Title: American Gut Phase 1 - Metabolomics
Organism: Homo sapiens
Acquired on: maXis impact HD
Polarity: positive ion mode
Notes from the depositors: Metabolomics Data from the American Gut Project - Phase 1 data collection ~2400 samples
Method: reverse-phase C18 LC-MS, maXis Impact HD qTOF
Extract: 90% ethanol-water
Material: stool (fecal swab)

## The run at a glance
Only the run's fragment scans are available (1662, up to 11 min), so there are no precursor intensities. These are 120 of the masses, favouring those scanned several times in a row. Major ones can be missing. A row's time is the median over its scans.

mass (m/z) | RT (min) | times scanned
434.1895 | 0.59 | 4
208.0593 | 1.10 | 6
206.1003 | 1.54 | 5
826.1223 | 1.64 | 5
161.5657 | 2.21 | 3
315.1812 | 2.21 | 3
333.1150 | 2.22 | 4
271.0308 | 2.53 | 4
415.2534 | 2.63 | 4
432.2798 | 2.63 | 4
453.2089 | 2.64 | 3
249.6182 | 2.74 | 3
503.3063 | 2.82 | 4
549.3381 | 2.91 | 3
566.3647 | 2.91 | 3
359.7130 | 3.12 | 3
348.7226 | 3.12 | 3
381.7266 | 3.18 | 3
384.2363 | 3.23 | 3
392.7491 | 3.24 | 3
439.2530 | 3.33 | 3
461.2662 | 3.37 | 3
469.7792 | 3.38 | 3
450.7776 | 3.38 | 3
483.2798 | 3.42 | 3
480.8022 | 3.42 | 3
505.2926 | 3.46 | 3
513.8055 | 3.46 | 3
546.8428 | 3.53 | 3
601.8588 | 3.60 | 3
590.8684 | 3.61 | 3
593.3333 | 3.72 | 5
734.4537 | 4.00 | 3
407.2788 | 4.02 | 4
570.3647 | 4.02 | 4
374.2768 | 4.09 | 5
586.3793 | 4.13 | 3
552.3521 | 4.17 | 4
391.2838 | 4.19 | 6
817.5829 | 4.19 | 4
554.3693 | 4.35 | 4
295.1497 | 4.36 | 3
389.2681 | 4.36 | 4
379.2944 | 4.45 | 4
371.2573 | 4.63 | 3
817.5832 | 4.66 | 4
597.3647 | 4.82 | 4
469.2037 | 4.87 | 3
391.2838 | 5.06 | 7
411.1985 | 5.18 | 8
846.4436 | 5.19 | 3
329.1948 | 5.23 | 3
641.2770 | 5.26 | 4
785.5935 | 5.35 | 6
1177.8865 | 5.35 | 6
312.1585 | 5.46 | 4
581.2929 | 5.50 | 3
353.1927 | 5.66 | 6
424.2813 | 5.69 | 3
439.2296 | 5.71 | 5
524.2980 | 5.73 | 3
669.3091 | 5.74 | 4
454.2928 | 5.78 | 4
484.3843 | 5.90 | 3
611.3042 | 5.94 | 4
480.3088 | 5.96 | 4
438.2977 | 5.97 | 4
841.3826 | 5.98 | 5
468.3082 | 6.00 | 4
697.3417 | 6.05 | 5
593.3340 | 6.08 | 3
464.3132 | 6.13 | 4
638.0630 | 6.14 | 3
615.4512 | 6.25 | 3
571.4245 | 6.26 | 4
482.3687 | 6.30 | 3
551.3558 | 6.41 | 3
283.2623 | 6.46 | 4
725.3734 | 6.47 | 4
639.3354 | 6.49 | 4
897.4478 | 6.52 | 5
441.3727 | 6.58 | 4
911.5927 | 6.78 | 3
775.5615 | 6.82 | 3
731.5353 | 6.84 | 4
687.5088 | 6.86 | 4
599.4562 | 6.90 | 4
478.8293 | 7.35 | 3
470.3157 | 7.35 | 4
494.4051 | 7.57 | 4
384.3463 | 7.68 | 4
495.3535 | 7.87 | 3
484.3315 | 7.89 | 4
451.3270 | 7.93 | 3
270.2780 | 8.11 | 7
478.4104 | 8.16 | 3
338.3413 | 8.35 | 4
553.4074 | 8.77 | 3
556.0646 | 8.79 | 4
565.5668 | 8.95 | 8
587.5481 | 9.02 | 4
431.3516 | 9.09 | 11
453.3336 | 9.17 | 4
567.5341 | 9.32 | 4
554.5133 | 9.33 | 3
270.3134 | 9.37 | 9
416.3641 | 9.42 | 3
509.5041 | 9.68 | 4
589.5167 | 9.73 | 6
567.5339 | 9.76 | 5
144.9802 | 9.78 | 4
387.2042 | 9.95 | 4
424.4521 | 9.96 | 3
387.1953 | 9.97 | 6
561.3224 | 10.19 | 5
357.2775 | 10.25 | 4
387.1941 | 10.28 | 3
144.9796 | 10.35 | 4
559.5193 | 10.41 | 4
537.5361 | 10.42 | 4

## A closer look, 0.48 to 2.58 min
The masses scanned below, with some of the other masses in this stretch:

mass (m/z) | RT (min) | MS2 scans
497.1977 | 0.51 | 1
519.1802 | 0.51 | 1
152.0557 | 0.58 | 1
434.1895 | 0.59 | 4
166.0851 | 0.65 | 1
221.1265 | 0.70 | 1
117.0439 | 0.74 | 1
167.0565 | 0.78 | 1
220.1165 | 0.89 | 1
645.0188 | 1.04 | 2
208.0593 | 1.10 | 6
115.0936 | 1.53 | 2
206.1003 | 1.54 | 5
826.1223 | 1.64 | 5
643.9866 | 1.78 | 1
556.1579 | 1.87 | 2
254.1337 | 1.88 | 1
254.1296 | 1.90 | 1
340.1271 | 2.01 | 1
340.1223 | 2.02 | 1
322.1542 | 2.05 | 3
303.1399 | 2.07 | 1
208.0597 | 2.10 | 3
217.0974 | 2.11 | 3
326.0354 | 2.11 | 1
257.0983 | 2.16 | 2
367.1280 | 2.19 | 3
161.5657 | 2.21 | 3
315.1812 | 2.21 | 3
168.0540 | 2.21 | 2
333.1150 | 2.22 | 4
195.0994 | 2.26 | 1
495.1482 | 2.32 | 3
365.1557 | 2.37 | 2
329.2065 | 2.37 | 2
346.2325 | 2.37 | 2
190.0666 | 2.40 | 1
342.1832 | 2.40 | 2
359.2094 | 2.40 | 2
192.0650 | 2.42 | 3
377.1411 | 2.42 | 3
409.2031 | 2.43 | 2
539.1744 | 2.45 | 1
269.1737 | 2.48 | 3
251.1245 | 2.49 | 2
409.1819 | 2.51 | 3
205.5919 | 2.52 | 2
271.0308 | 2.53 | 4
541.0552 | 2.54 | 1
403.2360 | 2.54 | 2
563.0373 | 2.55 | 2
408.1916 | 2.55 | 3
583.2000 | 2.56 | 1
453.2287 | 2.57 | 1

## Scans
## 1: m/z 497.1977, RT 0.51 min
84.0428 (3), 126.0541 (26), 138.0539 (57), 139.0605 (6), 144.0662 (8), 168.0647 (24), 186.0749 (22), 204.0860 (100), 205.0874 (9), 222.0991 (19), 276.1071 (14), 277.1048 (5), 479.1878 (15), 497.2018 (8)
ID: Likely (NAG)(NAM)-None, CC(=O)NC1C(OC2C(CO)OC(O)C(NC(C)=O)C2OC(C)C(=O)O)OC(CO)C(O)C1O or a close isomer (C19H32N2O13, [M+H]+). Estimated probability 0.74. Class: Organooxygen compounds.
Assigned peaks: 497.2018 precursor; 479.1878 C19H31N2O12+ (H2O lost); 276.1071 C11H18NO7+; 222.0991 C11H14N2O3+•; 204.0860 C8H14NO5+; 186.0749 C8H12NO4+; 168.0647 C8H10NO3+; 144.0662 C6H10NO3+; 139.0605 C4H11O5+; 138.0539 C7H8NO2+; 126.0541 C6H8NO2+
Structure candidates for C19H32N2O13 [M+H]+, most likely first: (NAG)(NAM)-None, CC(=O)NC1C(OC2C(CO)OC(O)C(NC(C)=O)C2OC(C)C(=O)O)OC(CO)C(O)C1O (23%); beta-MurNAc-(1->4)-GlcpNAc, CC(=O)NC1C(O)OC(CO)C(OC2OC(CO)C(O)C(OC(C)C(=O)O)C2NC(C)=O)C1O (15%); not listed (62%)

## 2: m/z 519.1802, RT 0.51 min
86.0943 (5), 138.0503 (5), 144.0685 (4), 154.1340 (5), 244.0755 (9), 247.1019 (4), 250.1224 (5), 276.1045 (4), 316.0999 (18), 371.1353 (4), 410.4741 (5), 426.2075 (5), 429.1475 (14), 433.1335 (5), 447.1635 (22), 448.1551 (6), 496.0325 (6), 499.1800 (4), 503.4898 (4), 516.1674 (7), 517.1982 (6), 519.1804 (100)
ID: Appears at about the same time as scan 1, and together they fit one molecule, C19H32N2O13, as [M+H]+ there and [M+Na]+ here. Likely (NAG)(NAM)-None, CC(=O)NC1C(OC2C(CO)OC(O)C(NC(C)=O)C2OC(C)C(=O)O)OC(CO)C(O)C1O or a close isomer (C19H32N2O13, [M+Na]+). Estimated probability 0.72. Class: Organooxygen compounds. Another ion of the same compound would help confirm this.
Assigned peaks: 519.1804 precursor; 447.1635 C18H27N2O11+; 371.1353 C17H23O9+; 316.0999 C11H19NNaO8+; 276.1045 C9H19NNaO7+; 250.1224 C17H16NO+; 244.0755 C17H10NO+; 144.0685 C9H8N2+•

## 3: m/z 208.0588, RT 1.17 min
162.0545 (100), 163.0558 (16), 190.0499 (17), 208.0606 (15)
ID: Likely formula C10H9NO4 ([M+H]+, ion C10H10NO4+). Estimated probability 0.97.
Assigned peaks: 208.0606 precursor; 190.0499 C10H8NO3+ (H2O lost); 162.0545 C9H8NO2+ (CH2O2 lost)
Structure candidates for C10H9NO4 [M+H]+, most likely first: 2-(6-hydroxy-2-oxo-1,3-dihydroindol-3-yl)acetic acid, O=C(O)CC1C(=O)Nc2cc(O)ccc21 (8%); 2-(7-hydroxy-2-oxo-1,3-dihydroindol-3-yl)acetic acid, O=C(O)CC1C(=O)Nc2c(O)cccc21 (7%); 2-(5-hydroxy-2-oxo-1,3-dihydroindol-3-yl)acetic acid, O=C(O)CC1C(=O)Nc2ccc(O)cc21 (in silico) (5%); not listed (80%)

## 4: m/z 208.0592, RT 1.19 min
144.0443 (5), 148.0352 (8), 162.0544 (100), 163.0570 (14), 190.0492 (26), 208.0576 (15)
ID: Likely formula C10H9NO4 ([M+H]+, ion C10H10NO4+). Estimated probability 0.98.
Assigned peaks: 208.0576 precursor; 190.0492 C10H8NO3+ (H2O lost); 162.0544 C9H8NO2+ (CH2O2 lost); 144.0443 C9H6NO+ (CH2O2 + H2O lost)
Structure candidates for C10H9NO4 [M+H]+, most likely first: 2-(6-hydroxy-2-oxo-1,3-dihydroindol-3-yl)acetic acid, O=C(O)CC1C(=O)Nc2cc(O)ccc21 (8%); 2-(7-hydroxy-2-oxo-1,3-dihydroindol-3-yl)acetic acid, O=C(O)CC1C(=O)Nc2c(O)cccc21 (7%); 2-(5-hydroxy-2-oxo-1,3-dihydroindol-3-yl)acetic acid, O=C(O)CC1C(=O)Nc2ccc(O)cc21 (in silico) (5%); not listed (80%)

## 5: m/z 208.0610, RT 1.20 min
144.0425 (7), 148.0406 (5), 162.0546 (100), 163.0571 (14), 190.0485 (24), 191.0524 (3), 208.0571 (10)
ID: Likely formula C10H9NO4 ([M+H]+, ion C10H10NO4+). Estimated probability 0.98.
Assigned peaks: 190.0485 C10H8NO3+ (H2O lost); 162.0546 C9H8NO2+ (CH2O2 lost)
Structure candidates for C10H9NO4 [M+H]+, most likely first: 2-(6-hydroxy-2-oxo-1,3-dihydroindol-3-yl)acetic acid, O=C(O)CC1C(=O)Nc2cc(O)ccc21 (8%); 2-(7-hydroxy-2-oxo-1,3-dihydroindol-3-yl)acetic acid, O=C(O)CC1C(=O)Nc2c(O)cccc21 (7%); 2-(5-hydroxy-2-oxo-1,3-dihydroindol-3-yl)acetic acid, O=C(O)CC1C(=O)Nc2ccc(O)cc21 (in silico) (5%); not listed (80%)

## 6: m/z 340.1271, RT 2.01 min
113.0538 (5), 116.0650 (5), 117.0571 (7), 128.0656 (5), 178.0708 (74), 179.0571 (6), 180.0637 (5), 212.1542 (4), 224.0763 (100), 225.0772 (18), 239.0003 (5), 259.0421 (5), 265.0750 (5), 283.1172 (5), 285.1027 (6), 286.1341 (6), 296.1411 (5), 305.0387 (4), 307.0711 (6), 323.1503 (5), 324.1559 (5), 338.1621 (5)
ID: Best ion formula, uncertain: C13H18N5O6+. Estimated probability 0.55.
Assigned peaks: 224.0763 C8H10N5O3+
Structure candidates for C13H17N5O6 [M+H]+, most likely first: CC(Nc1nc2c(ncn2C2CC(O)C(CO)O2)c(=O)[nH]1)C(=O)O (39%); not listed (61%)

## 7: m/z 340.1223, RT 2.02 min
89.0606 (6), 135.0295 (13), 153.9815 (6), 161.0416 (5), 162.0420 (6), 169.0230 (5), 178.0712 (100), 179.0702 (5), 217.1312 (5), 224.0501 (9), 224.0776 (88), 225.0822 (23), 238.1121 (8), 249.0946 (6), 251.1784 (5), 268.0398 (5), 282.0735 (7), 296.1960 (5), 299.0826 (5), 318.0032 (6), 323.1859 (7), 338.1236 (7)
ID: Losses from the precursor: C6H10O5 to 178.0712. Small ions: 169.0230 C6H5N2O4+, 89.0606 C4H9O2+.

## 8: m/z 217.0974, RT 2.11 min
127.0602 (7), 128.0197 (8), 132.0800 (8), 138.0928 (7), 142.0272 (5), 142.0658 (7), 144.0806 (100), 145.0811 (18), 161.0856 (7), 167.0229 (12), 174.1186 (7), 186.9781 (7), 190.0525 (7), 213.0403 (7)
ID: Likely formula C12H12N2O2 ([M+H]+, ion C12H13N2O2+). Estimated probability 0.91.
Assigned peaks: 144.0806 C10H10N+ (C2H3NO2 lost); 142.0658 C10H8N+ (C2H5NO2 lost); 132.0800 C9H10N+ (C3H3NO2 lost)

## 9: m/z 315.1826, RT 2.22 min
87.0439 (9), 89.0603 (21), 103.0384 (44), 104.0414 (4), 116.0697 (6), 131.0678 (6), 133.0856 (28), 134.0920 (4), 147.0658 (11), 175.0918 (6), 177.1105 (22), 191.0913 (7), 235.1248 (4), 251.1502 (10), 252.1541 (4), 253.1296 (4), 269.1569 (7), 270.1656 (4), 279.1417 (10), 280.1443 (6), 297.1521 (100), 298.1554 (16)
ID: Probably not a sample metabolite as such: magnesium adduct ion, MgC15H31O3S+. Estimated probability 0.50.

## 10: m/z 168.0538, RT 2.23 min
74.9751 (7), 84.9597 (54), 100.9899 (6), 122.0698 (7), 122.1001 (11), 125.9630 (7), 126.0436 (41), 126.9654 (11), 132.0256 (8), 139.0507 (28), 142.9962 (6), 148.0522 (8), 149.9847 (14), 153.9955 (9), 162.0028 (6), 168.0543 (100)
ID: Losses from the precursor: C2H2O to 126.0436.

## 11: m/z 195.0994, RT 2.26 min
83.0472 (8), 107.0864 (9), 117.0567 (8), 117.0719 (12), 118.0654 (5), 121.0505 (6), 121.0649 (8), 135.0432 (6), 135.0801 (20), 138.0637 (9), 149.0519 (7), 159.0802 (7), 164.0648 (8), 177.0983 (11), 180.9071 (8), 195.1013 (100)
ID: Small ions: 118.0654 C8H8N+.

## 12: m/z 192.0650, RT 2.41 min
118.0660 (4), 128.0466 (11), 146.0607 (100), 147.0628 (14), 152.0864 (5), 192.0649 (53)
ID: Likely formula C10H9NO3 ([M+H]+, ion C10H10NO3+). Estimated probability 0.98.
Assigned peaks: 192.0649 precursor; 146.0607 C9H8NO+ (CH2O2 lost)
Structure candidates for C10H9NO3 [M+H]+, most likely first: (2-oxo-2,3-dihydro-1H-indol-3-yl)acetic acid, O=C(O)CC1C(O)=Nc2ccccc21 (22%); 3-oxo-2,4-dihydro-1H-quinoline-2-carboxylic acid, O=C(O)C1Nc2ccccc2CC1=O (6%); 2-oxo-1,2,3,4-tetrahydroquinoline-4-carboxylic acid, O=C(O)C1CC(O)=Nc2ccccc21 (3%); 5-hydroxyindole-3-acetic acid, O=C(O)Cc1c[nH]c2ccc(O)cc12 (3%); not listed (66%)

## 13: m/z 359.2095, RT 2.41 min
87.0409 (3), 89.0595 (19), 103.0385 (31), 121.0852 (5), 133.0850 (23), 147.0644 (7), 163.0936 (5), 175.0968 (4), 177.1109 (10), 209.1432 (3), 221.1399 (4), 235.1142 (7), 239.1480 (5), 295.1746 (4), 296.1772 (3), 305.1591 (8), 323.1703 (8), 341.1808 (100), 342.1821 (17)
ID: Probably not a sample metabolite as such: magnesium adduct ion, MgC17H35O4S+. Estimated probability 0.81.

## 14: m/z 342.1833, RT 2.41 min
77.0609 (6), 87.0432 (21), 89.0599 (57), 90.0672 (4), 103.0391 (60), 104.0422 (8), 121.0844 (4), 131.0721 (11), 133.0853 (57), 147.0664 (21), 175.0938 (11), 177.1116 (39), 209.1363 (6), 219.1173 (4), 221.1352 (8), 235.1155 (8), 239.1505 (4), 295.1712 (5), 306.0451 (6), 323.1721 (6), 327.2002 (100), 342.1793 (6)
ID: Probably not a sample metabolite as such: magnesium adduct ion, MgC18H28N3S+. Estimated probability 0.64.

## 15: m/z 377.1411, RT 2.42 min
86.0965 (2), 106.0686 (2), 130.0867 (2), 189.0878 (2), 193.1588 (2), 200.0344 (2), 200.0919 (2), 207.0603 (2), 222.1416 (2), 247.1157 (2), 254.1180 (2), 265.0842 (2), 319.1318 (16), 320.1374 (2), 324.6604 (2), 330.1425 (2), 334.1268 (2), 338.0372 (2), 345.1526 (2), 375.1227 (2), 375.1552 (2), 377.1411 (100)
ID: Small ions: 130.0867 C6H12NO2+, 86.0965 C5H12N+.

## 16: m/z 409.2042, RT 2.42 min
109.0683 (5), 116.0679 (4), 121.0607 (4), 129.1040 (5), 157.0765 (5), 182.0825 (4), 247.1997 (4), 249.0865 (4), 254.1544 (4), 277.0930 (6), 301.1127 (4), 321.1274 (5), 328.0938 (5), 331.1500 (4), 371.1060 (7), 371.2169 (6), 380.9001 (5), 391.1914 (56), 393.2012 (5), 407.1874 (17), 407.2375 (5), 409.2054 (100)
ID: Losses from the precursor: H2O to 391.1914.

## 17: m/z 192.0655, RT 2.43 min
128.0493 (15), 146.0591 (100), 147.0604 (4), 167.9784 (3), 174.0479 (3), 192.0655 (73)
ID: Likely formula C10H9NO3 ([M+H]+, ion C10H10NO3+). A better scan would help confirm this. Estimated probability 0.93.
Assigned peaks: 192.0655 precursor; 146.0591 C9H8NO+ (CH2O2 lost); 128.0493 C9H6N+ (CH2O2 + H2O lost)
Structure candidates for C10H9NO3 [M+H]+, most likely first: (2-oxo-2,3-dihydro-1H-indol-3-yl)acetic acid, O=C(O)CC1C(O)=Nc2ccccc21 (20%); 3-oxo-2,4-dihydro-1H-quinoline-2-carboxylic acid, O=C(O)C1Nc2ccccc2CC1=O (6%); 2-oxo-1,2,3,4-tetrahydroquinoline-4-carboxylic acid, O=C(O)C1CC(O)=Nc2ccccc21 (3%); 5-hydroxyindole-3-acetic acid, O=C(O)Cc1c[nH]c2ccc(O)cc12 (3%); not listed (68%)

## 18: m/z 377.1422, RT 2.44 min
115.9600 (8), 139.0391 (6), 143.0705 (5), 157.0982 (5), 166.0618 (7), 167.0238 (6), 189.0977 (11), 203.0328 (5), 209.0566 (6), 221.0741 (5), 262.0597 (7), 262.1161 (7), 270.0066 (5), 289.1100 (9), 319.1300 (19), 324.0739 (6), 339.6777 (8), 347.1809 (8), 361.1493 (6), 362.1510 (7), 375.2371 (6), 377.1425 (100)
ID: Best ion formula, uncertain: C17H21N4O6+. A better scan would help confirm this.

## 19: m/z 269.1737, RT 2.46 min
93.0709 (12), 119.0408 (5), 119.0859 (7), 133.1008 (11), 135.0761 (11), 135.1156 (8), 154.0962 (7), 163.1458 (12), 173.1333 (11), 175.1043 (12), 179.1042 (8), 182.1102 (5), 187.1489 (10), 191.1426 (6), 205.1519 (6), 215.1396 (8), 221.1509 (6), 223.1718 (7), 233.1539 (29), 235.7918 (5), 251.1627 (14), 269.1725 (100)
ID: Ion formula C15H25O4+; adduct and structure open.

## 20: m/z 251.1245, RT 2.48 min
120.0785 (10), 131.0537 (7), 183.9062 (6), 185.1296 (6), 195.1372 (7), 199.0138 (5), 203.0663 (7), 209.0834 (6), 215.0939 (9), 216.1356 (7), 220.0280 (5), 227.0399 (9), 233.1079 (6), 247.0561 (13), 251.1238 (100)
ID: Best ion formula, uncertain: C12H20NaO4+. Another ion of the same compound would help confirm this.

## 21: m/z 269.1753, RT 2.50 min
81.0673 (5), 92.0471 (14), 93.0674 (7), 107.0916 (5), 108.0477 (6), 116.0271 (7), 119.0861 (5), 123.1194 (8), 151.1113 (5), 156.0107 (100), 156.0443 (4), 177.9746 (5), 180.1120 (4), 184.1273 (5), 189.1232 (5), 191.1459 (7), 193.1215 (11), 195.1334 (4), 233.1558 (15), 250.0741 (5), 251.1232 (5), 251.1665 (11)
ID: Best ion formula, uncertain: C15H25O4+. Much of the strong signal is not assigned to this ion.

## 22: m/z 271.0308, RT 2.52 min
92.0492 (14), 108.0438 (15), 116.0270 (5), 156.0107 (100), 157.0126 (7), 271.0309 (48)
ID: Level 2: sulfamethizole | C9H10N4O2S2 | [M+H]+ | Cc1nnc(NS(=O)(=O)c2ccc(N)cc2)s1.
Assigned peaks: 271.0309 precursor; 156.0107 C6H6NO2S+; 116.0270 C3H6N3S+; 108.0438 C6H6NO+; 92.0492 C6H6N+

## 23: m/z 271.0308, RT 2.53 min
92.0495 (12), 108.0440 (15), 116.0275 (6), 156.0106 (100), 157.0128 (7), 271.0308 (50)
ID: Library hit: sulfamethizole; C9H10N4O2S2; [M+H]+; O=S(=O)(Nc1nnc(C)s1)c1ccc(N)cc1. (Benzene and substituted derivatives).
Assigned peaks: 271.0308 precursor; 156.0106 C6H6NO2S+; 116.0275 C3H6N3S+; 108.0440 C6H6NO+; 92.0495 C6H6N+

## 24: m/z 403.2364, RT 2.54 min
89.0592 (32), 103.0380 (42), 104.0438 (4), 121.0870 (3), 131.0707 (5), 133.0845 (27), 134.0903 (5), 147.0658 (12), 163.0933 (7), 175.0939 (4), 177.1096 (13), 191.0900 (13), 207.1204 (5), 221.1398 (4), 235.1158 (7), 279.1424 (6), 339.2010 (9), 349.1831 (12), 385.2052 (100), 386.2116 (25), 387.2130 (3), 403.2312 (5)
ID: Probably not a sample metabolite as such: magnesium adduct ion, MgC14H36N4O6Na+. Estimated probability 0.73.

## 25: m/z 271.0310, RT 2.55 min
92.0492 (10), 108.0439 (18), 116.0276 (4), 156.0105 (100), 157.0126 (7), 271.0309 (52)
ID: sulfamethizole, C9H10N4O2S2, [M+H]+, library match (level 2). SMILES Cc1nnc(NS(=O)(=O)c2ccc(N)cc2)s1 A positional isomer or stereoisomer could give the same spectrum. Belongs to Benzenoids / Benzene and substituted derivatives.
Assigned peaks: 271.0309 precursor; 156.0105 C6H6NO2S+; 116.0276 C3H6N3S+; 108.0439 C6H6NO+; 92.0492 C6H6N+

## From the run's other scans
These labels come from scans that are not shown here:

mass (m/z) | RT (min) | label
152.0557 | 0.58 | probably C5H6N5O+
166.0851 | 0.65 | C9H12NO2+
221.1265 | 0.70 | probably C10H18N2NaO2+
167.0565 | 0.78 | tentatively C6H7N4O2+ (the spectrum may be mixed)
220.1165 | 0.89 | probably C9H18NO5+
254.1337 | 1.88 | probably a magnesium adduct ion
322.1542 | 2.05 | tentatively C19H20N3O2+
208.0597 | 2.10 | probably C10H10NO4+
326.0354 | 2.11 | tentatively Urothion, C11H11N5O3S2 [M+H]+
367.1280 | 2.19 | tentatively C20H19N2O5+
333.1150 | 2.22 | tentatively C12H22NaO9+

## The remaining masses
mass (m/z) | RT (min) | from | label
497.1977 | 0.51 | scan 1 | likely (NAG)(NAM)-None or an isomer, C19H32N2O13 [M+H]+
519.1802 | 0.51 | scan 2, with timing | probably [M+Na]+ of the molecule that gives 497.1977 (likely (NAG)(NAM)-None or an isomer)
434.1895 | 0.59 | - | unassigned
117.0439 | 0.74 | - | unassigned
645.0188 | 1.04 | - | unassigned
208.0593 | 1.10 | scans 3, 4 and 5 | probably C10H9NO4 [M+H]+
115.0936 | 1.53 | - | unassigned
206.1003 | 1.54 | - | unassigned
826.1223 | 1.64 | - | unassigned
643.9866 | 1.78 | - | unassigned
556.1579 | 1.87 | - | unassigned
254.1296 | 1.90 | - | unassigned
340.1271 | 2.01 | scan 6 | tentatively C13H18N5O6+
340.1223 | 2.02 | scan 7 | unassigned
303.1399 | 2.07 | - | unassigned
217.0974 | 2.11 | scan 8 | probably C12H12N2O2 [M+H]+
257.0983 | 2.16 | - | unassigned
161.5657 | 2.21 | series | likely a PEG-type polymer or detergent, in a series with steps of C2H4O
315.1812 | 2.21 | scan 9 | probably a magnesium adduct ion, in a PEG-type series, so probably a contaminant
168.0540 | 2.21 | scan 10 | unassigned
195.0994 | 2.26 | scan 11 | unassigned
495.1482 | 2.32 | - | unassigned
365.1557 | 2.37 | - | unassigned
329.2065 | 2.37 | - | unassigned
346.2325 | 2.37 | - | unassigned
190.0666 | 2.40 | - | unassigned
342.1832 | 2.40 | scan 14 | probably a magnesium adduct ion
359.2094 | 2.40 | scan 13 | probably a magnesium adduct ion, in a PEG-type series, so probably a contaminant
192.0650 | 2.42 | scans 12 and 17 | probably C10H9NO3 [M+H]+
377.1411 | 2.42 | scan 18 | tentatively C17H21N4O6+
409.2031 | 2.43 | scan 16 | unassigned
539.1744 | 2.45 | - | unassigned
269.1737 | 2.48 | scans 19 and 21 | probably C15H25O4+
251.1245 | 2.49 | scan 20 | tentatively C12H20NaO4+
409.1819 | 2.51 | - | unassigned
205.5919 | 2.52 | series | likely a PEG-type polymer or detergent, in a series with steps of C2H4O
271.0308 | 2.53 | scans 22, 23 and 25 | putatively sulfamethizole, C9H10N4O2S2 [M+H]+, often an added standard
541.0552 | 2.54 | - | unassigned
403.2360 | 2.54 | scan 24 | probably a magnesium adduct ion, in a PEG-type series, so probably a contaminant
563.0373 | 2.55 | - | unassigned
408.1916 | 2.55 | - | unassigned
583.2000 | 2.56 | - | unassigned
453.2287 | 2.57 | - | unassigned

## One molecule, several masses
- At 0.51 min, 2 masses probably come from one molecule, likely (NAG)(NAM)-None or an isomer (C19H32N2O13): 497.1977 [M+H]+ and 519.1802 [M+Na]+.